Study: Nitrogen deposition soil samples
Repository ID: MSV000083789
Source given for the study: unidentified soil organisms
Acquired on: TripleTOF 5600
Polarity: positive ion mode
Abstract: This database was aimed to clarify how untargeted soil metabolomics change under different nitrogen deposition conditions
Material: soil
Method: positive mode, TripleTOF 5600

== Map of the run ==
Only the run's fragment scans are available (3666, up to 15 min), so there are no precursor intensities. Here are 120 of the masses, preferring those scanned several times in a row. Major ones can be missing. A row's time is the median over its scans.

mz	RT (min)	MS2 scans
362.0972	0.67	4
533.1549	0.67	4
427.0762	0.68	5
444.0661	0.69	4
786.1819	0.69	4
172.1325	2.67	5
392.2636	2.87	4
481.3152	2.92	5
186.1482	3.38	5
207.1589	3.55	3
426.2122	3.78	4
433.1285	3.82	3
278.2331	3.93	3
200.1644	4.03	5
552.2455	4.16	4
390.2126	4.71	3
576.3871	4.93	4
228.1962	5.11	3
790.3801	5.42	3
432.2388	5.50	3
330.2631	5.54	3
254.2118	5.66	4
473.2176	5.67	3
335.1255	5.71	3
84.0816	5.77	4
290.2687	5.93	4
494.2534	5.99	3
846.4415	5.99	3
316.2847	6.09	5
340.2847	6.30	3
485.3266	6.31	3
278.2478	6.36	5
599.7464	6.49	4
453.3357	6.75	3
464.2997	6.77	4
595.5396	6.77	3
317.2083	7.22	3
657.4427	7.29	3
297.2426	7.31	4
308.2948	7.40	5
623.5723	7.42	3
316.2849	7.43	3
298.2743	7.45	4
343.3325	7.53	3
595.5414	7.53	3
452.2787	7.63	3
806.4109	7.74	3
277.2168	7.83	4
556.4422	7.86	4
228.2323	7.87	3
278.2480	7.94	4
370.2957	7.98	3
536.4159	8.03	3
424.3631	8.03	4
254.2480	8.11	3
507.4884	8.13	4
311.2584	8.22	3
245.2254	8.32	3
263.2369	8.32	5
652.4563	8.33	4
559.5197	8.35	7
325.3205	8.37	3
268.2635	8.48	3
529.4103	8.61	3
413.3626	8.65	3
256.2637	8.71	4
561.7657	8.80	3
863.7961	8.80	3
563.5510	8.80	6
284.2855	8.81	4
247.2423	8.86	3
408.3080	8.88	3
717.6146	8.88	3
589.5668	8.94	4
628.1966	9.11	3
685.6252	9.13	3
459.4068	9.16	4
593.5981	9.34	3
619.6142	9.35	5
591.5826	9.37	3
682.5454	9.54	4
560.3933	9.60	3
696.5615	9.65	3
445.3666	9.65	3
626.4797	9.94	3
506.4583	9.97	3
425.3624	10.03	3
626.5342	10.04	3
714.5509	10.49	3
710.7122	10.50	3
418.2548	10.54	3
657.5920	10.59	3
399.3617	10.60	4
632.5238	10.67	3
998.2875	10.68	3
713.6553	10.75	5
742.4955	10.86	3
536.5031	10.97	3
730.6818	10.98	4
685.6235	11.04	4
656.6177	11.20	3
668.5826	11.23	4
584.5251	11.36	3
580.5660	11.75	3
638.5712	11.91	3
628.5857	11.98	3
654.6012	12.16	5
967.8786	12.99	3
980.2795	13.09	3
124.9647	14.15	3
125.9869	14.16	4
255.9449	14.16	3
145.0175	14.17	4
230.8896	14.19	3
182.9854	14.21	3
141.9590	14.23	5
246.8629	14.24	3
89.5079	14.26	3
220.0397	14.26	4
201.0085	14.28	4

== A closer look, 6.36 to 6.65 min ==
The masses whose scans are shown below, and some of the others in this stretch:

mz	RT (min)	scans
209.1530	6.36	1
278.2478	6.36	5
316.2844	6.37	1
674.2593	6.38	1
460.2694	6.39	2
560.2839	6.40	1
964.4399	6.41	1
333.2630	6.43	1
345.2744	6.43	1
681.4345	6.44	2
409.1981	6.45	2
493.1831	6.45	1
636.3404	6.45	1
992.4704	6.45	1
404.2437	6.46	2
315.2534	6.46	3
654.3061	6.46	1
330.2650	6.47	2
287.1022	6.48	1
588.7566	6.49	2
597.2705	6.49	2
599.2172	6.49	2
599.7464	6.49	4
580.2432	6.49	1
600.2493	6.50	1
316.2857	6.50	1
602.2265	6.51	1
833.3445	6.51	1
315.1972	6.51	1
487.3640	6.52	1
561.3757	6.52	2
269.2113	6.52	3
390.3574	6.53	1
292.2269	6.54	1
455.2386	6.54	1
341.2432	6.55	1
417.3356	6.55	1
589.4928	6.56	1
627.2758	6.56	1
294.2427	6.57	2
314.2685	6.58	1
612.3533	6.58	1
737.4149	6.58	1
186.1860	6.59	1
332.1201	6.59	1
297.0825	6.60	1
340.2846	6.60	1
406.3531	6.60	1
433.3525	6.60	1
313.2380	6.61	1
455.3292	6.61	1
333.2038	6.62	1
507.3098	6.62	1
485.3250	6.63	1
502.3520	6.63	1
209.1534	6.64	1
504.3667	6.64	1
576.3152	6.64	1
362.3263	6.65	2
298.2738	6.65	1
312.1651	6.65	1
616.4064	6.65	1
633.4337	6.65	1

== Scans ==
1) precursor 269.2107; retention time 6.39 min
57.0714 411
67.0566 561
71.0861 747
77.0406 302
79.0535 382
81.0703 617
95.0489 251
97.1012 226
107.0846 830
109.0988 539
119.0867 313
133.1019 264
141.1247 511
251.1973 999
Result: C16H29O3+; most likely C16H28O3 as [M+H]+. No structure assigned.

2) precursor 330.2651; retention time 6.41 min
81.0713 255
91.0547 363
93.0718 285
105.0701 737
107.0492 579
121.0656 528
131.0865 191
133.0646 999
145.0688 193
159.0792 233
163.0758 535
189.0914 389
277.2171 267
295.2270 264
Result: Tentative composition C18H36NO4+. Estimated probability 0.77.
Peaks: 295.2270 = C18H31O3+ (H2O + NH3 lost) | 277.2171 = C18H29O2+ (2 H2O + NH3 lost) | 163.0758 = C10H11O2+ | 159.0792 = C11H11O+ | 133.0646 = C9H9O+ | 131.0865 = C10H11+ | 121.0656 = C8H9O+ | 107.0492 = C7H7O+ | 105.0701 = C8H9+ | 91.0547 = C7H7+

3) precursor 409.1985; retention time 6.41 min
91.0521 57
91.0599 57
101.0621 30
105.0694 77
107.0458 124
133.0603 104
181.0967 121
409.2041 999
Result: Low-mass fragments fit 105.0694 C8H9+.

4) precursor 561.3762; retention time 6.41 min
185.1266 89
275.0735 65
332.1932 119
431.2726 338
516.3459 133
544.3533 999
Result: Tentative composition C29H49N6O5+. Estimated probability 0.51.
Peaks: 544.3533 = C29H46N5O5+ (NH3 lost) | 332.1932 = C13H26N5O5+

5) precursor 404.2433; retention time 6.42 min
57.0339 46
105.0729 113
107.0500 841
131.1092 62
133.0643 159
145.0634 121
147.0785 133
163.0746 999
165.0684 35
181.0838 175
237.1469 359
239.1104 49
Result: Composition C23H34NO5+; not identified further. Estimated probability 0.98.
Peaks: 237.1469 = C14H21O3+ (C9H13NO2 lost) | 163.0746 = C10H11O2+ | 133.0643 = C9H9O+ | 107.0500 = C7H7O+ | 57.0339 = C3H5O+

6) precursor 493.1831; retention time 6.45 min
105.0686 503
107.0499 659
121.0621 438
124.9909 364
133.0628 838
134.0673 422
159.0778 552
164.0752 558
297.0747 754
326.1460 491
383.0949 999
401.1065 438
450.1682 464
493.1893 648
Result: Low-mass fragments fit 107.0499 C7H7O+.

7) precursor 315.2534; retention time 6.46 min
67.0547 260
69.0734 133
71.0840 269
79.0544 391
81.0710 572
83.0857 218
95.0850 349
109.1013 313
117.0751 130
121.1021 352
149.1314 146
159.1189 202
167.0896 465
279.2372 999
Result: Composition C18H35O4+; not identified further. Estimated probability 0.99.
Peaks: 149.1314 = C11H17+ | 121.1021 = C9H13+ | 109.1013 = C8H13+ | 95.0850 = C7H11+ | 83.0857 = C6H11+ | 81.0710 = C6H9+ | 79.0544 = C6H7+ | 67.0547 = C5H7+

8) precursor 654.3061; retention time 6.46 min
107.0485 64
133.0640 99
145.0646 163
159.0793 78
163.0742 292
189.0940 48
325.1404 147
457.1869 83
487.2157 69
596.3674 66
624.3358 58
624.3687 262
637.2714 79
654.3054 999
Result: Tentative composition C39H44NO8+. Estimated probability 0.59.
Peaks: 654.3054 = C39H44NO8+ (precursor) | 487.2157 = C33H29NO3+• | 457.1869 = C25H29O8+ (C14H15N lost) | 163.0742 = C10H11O2+ | 159.0793 = C11H11O+ | 145.0646 = C10H9O+ | 133.0640 = C9H9O+ | 107.0485 = C7H7O+

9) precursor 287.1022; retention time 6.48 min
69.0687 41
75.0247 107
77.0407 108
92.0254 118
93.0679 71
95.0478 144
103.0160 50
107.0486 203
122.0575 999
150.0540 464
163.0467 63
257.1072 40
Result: Tentative composition C15H15N2O4+.

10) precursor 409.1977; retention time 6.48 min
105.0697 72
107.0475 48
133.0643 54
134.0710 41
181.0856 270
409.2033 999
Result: Low-mass fragments fit 105.0697 C8H9+. Tentative formulas, best first: C23H30NaO5+, score 0.14.

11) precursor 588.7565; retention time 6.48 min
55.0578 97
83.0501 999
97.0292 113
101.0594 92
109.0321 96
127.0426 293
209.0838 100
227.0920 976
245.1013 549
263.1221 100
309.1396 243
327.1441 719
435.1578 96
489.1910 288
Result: Low-mass fragments fit 97.0292 C5H5O2+, 83.0501 C5H7O+.

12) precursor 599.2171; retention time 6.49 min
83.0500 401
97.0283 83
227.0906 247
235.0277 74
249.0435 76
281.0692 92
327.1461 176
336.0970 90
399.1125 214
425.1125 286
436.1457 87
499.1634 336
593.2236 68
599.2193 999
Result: Low-mass fragments fit 83.0500 C5H7O+.

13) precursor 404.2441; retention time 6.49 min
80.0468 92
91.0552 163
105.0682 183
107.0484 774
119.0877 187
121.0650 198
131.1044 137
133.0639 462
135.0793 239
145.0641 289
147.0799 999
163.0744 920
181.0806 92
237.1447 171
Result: Composition C23H34NO5+; not identified further. Estimated probability 0.98.
Peaks: 163.0744 = C10H11O2+ | 147.0799 = C10H11O+ | 145.0641 = C10H9O+ | 135.0793 = C9H11O+ | 133.0639 = C9H9O+ | 121.0650 = C8H9O+ | 107.0484 = C7H7O+ | 91.0552 = C7H7+

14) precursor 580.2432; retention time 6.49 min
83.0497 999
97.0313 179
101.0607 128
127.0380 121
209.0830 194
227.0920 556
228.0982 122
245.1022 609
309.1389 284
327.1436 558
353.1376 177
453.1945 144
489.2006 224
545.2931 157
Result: Low-mass fragments fit 101.0607 C5H9O2+, 83.0497 C5H7O+.

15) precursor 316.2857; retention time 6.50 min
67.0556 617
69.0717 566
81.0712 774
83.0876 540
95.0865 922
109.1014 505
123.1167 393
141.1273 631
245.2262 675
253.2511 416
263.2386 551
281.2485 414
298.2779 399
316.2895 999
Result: Neutral losses: H2O + NH3 to 281.2485. Low-mass fragments fit 109.1014 C8H13+, 95.0865 C7H11+.

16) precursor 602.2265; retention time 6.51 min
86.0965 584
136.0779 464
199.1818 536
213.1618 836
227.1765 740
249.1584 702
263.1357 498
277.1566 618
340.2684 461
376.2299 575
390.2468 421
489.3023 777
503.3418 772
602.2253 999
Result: Low-mass fragments fit 86.0965 C5H12N+.

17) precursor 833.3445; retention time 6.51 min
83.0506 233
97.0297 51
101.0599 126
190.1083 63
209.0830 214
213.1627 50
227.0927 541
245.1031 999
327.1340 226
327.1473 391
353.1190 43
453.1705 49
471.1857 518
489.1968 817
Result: Tentative composition C38H57O20+. Estimated probability 0.79.
Peaks: 489.1968 = C22H33O12+ | 471.1857 = C22H31O11+ | 453.1705 = C29H25O5+ | 353.1190 = C24H17O3+ | 245.1031 = C11H17O6+ | 227.0927 = C11H15O5+ | 213.1627 = C16H21+ | 101.0599 = C5H9O2+

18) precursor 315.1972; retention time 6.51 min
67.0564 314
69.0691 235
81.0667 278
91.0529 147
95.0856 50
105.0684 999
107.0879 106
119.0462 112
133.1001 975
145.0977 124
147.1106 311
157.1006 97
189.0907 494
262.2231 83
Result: Tentative composition C20H27O3+. A better scan would help confirm this.

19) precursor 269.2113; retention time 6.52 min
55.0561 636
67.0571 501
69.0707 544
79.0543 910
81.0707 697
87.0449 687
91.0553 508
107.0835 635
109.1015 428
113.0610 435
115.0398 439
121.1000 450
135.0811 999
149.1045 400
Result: Composition C16H29O3+; not identified further. Estimated probability 0.97.
Possible structures for C16H28O3 [M+H]+ (probability): COC(C)(C)CCCC(C)CC=CC(C)=CC(=O)O (0.38) | other (0.62)
Peaks: 135.0811 = C9H11O+ | 121.1000 = C9H13+ (C7H16O3 lost) | 115.0398 = C5H7O3+ (C11H22 lost) | 109.1015 = C8H13+ (C8H16O3 lost) | 91.0553 = C7H7+ | 87.0449 = C4H7O2+ (C12H22O lost) | 81.0707 = C6H9+ (C10H20O3 lost) | 79.0543 = C6H7+ (C10H22O3 lost) | 69.0707 = C5H9+

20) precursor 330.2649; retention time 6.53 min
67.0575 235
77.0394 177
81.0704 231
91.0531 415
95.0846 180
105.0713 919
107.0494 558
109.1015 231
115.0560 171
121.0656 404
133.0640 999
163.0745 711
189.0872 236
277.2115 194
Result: Tentative composition C18H36NO4+. Estimated probability 0.77.
Peaks: 163.0745 = C10H11O2+ | 133.0640 = C9H9O+ | 121.0656 = C8H9O+ | 109.1015 = C8H13+ | 107.0494 = C7H7O+ | 95.0846 = C7H11+ | 91.0531 = C7H7+ | 81.0704 = C6H9+ | 77.0394 = C6H5+

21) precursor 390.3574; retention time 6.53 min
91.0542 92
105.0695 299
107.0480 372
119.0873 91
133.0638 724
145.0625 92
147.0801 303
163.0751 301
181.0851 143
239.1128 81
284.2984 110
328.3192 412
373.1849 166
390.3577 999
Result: Tentative composition C22H48NO4+.

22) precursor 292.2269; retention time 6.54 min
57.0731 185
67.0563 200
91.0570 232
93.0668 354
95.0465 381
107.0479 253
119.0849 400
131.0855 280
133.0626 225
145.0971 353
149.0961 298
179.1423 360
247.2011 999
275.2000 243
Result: Composition C18H30NO2+; not identified further. Some main peaks are unassigned, so the spectrum may be mixed.

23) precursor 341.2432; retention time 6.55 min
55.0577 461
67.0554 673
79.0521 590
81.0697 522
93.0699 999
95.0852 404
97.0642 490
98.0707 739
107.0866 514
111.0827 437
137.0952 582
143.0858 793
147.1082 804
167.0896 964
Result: Tentative composition C18H33N2O4+. Estimated probability 0.64.
Peaks: 143.0858 = C11H11+ | 137.0952 = C9H13O+ | 107.0866 = C8H11+ | 97.0642 = C6H9O+ | 95.0852 = C7H11+ | 93.0699 = C7H9+ | 81.0697 = C6H9+ | 67.0554 = C5H7+

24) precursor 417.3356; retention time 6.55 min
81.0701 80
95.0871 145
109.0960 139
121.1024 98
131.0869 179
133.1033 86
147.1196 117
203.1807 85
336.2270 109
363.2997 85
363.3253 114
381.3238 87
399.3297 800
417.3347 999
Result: Tentative composition C27H45O3+. This spectrum alone may not be enough to confirm it.

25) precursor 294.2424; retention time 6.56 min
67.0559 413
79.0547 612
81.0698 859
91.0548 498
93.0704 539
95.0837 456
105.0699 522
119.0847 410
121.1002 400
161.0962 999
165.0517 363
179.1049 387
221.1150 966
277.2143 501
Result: Composition C18H32NO2+; not identified further. Estimated probability 1.00.
Peaks: 277.2143 = C18H29O2+ (NH3 lost) | 161.0962 = C11H13O+ | 121.1002 = C9H13+ (C9H19NO2 lost) | 119.0847 = C9H11+ (C9H21NO2 lost) | 105.0699 = C8H9+ (C10H23NO2 lost) | 93.0704 = C7H9+ | 91.0548 = C7H7+ | 81.0698 = C6H9+ | 79.0547 = C6H7+

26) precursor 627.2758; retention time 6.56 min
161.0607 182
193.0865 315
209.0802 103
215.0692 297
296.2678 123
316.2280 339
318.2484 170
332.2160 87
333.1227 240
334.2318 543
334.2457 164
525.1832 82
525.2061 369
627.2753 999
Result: Tentative composition C32H44NaO11+. Estimated probability 0.51.
Peaks: 627.2753 = C32H44NaO11+ (precursor) | 525.2061 = C27H34NaO9+ (C5H10O2 lost) | 332.2160 = C24H28O+• | 209.0802 = C11H13O4+ | 193.0865 = C11H13O3+ | 161.0607 = C10H9O2+

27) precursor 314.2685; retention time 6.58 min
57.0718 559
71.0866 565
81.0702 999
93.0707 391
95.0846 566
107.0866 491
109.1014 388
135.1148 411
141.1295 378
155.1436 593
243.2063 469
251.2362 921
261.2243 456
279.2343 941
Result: Composition C18H36NO3+; not identified further. Estimated probability 1.00.
Peaks: 251.2362 = C17H31O+ (CH5NO2 lost) | 155.1436 = C10H19O+ (C8H17NO2 lost) | 109.1014 = C8H13+ | 107.0866 = C8H11+ | 95.0846 = C7H11+ | 93.0707 = C7H9+ | 81.0702 = C6H9+ | 71.0866 = C5H11+

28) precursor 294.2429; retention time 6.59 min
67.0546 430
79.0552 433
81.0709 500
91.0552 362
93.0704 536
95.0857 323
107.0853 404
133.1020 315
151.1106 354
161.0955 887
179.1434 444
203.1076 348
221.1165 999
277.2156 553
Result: Tentative composition C18H32NO2+. Estimated probability 0.86.
Peaks: 277.2156 = C18H29O2+ (NH3 lost) | 179.1434 = C12H19O+ (C6H13NO lost) | 161.0955 = C11H13O+ | 151.1106 = C10H15O+ (C8H17NO lost) | 133.1020 = C10H13+ (C8H19NO2 lost) | 107.0853 = C8H11+ (C10H21NO2 lost) | 95.0857 = C7H11+ (C11H21NO2 lost) | 93.0704 = C7H9+ | 91.0552 = C7H7+ | 81.0709 = C6H9+ | 79.0552 = C6H7+ | 67.0546 = C5H7+

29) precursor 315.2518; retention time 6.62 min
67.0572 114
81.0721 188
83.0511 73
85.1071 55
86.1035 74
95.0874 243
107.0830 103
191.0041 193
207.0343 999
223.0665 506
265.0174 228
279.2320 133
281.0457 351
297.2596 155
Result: Composition C18H35O4+; not identified further. A better scan would help confirm this. Some main peaks are unassigned, so the spectrum may be mixed.

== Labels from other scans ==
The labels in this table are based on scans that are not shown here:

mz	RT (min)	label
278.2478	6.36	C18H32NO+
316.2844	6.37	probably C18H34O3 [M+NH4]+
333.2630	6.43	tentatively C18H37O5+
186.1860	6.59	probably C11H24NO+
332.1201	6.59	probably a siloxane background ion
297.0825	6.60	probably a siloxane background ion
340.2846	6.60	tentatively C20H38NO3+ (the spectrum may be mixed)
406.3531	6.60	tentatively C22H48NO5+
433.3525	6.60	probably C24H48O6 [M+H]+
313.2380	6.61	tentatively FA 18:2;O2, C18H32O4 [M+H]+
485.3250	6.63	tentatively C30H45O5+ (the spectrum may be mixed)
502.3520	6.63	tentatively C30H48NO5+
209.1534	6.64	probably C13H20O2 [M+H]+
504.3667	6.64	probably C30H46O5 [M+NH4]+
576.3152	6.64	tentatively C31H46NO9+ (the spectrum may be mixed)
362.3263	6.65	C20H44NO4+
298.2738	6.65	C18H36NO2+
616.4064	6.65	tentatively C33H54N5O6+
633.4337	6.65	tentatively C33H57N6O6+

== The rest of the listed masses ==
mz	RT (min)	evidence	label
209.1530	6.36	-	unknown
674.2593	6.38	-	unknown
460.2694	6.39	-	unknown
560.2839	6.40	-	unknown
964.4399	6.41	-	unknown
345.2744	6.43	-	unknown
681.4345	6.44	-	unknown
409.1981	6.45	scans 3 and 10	unknown
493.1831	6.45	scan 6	unknown
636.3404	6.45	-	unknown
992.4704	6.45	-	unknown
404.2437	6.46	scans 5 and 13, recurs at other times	C23H34NO5+ (perhaps background, or a peak's tail)
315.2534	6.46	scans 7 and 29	C18H35O4+
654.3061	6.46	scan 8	tentatively C39H44NO8+
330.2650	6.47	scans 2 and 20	tentatively C18H36NO4+
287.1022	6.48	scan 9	tentatively C15H15N2O4+
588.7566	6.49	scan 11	unknown
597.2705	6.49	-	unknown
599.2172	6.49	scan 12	unknown
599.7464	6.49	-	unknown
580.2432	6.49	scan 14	unknown
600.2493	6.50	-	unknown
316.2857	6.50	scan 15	unknown
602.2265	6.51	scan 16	unknown
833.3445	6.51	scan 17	tentatively C38H57O20+
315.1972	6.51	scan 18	tentatively C20H27O3+
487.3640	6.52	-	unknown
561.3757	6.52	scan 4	tentatively C29H49N6O5+
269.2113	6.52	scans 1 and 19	probably C16H28O3 [M+H]+
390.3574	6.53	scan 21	tentatively C22H48NO4+
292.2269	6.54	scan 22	probably C18H30NO2+ (the spectrum may be mixed)
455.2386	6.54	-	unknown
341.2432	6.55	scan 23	tentatively C18H33N2O4+
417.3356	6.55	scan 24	tentatively C27H45O3+
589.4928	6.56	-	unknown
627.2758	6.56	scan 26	tentatively C32H44NaO11+
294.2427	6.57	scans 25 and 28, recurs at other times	C18H32NO2+ (perhaps background, or a peak's tail)
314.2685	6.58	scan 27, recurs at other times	C18H36NO3+ (perhaps background, or a peak's tail)
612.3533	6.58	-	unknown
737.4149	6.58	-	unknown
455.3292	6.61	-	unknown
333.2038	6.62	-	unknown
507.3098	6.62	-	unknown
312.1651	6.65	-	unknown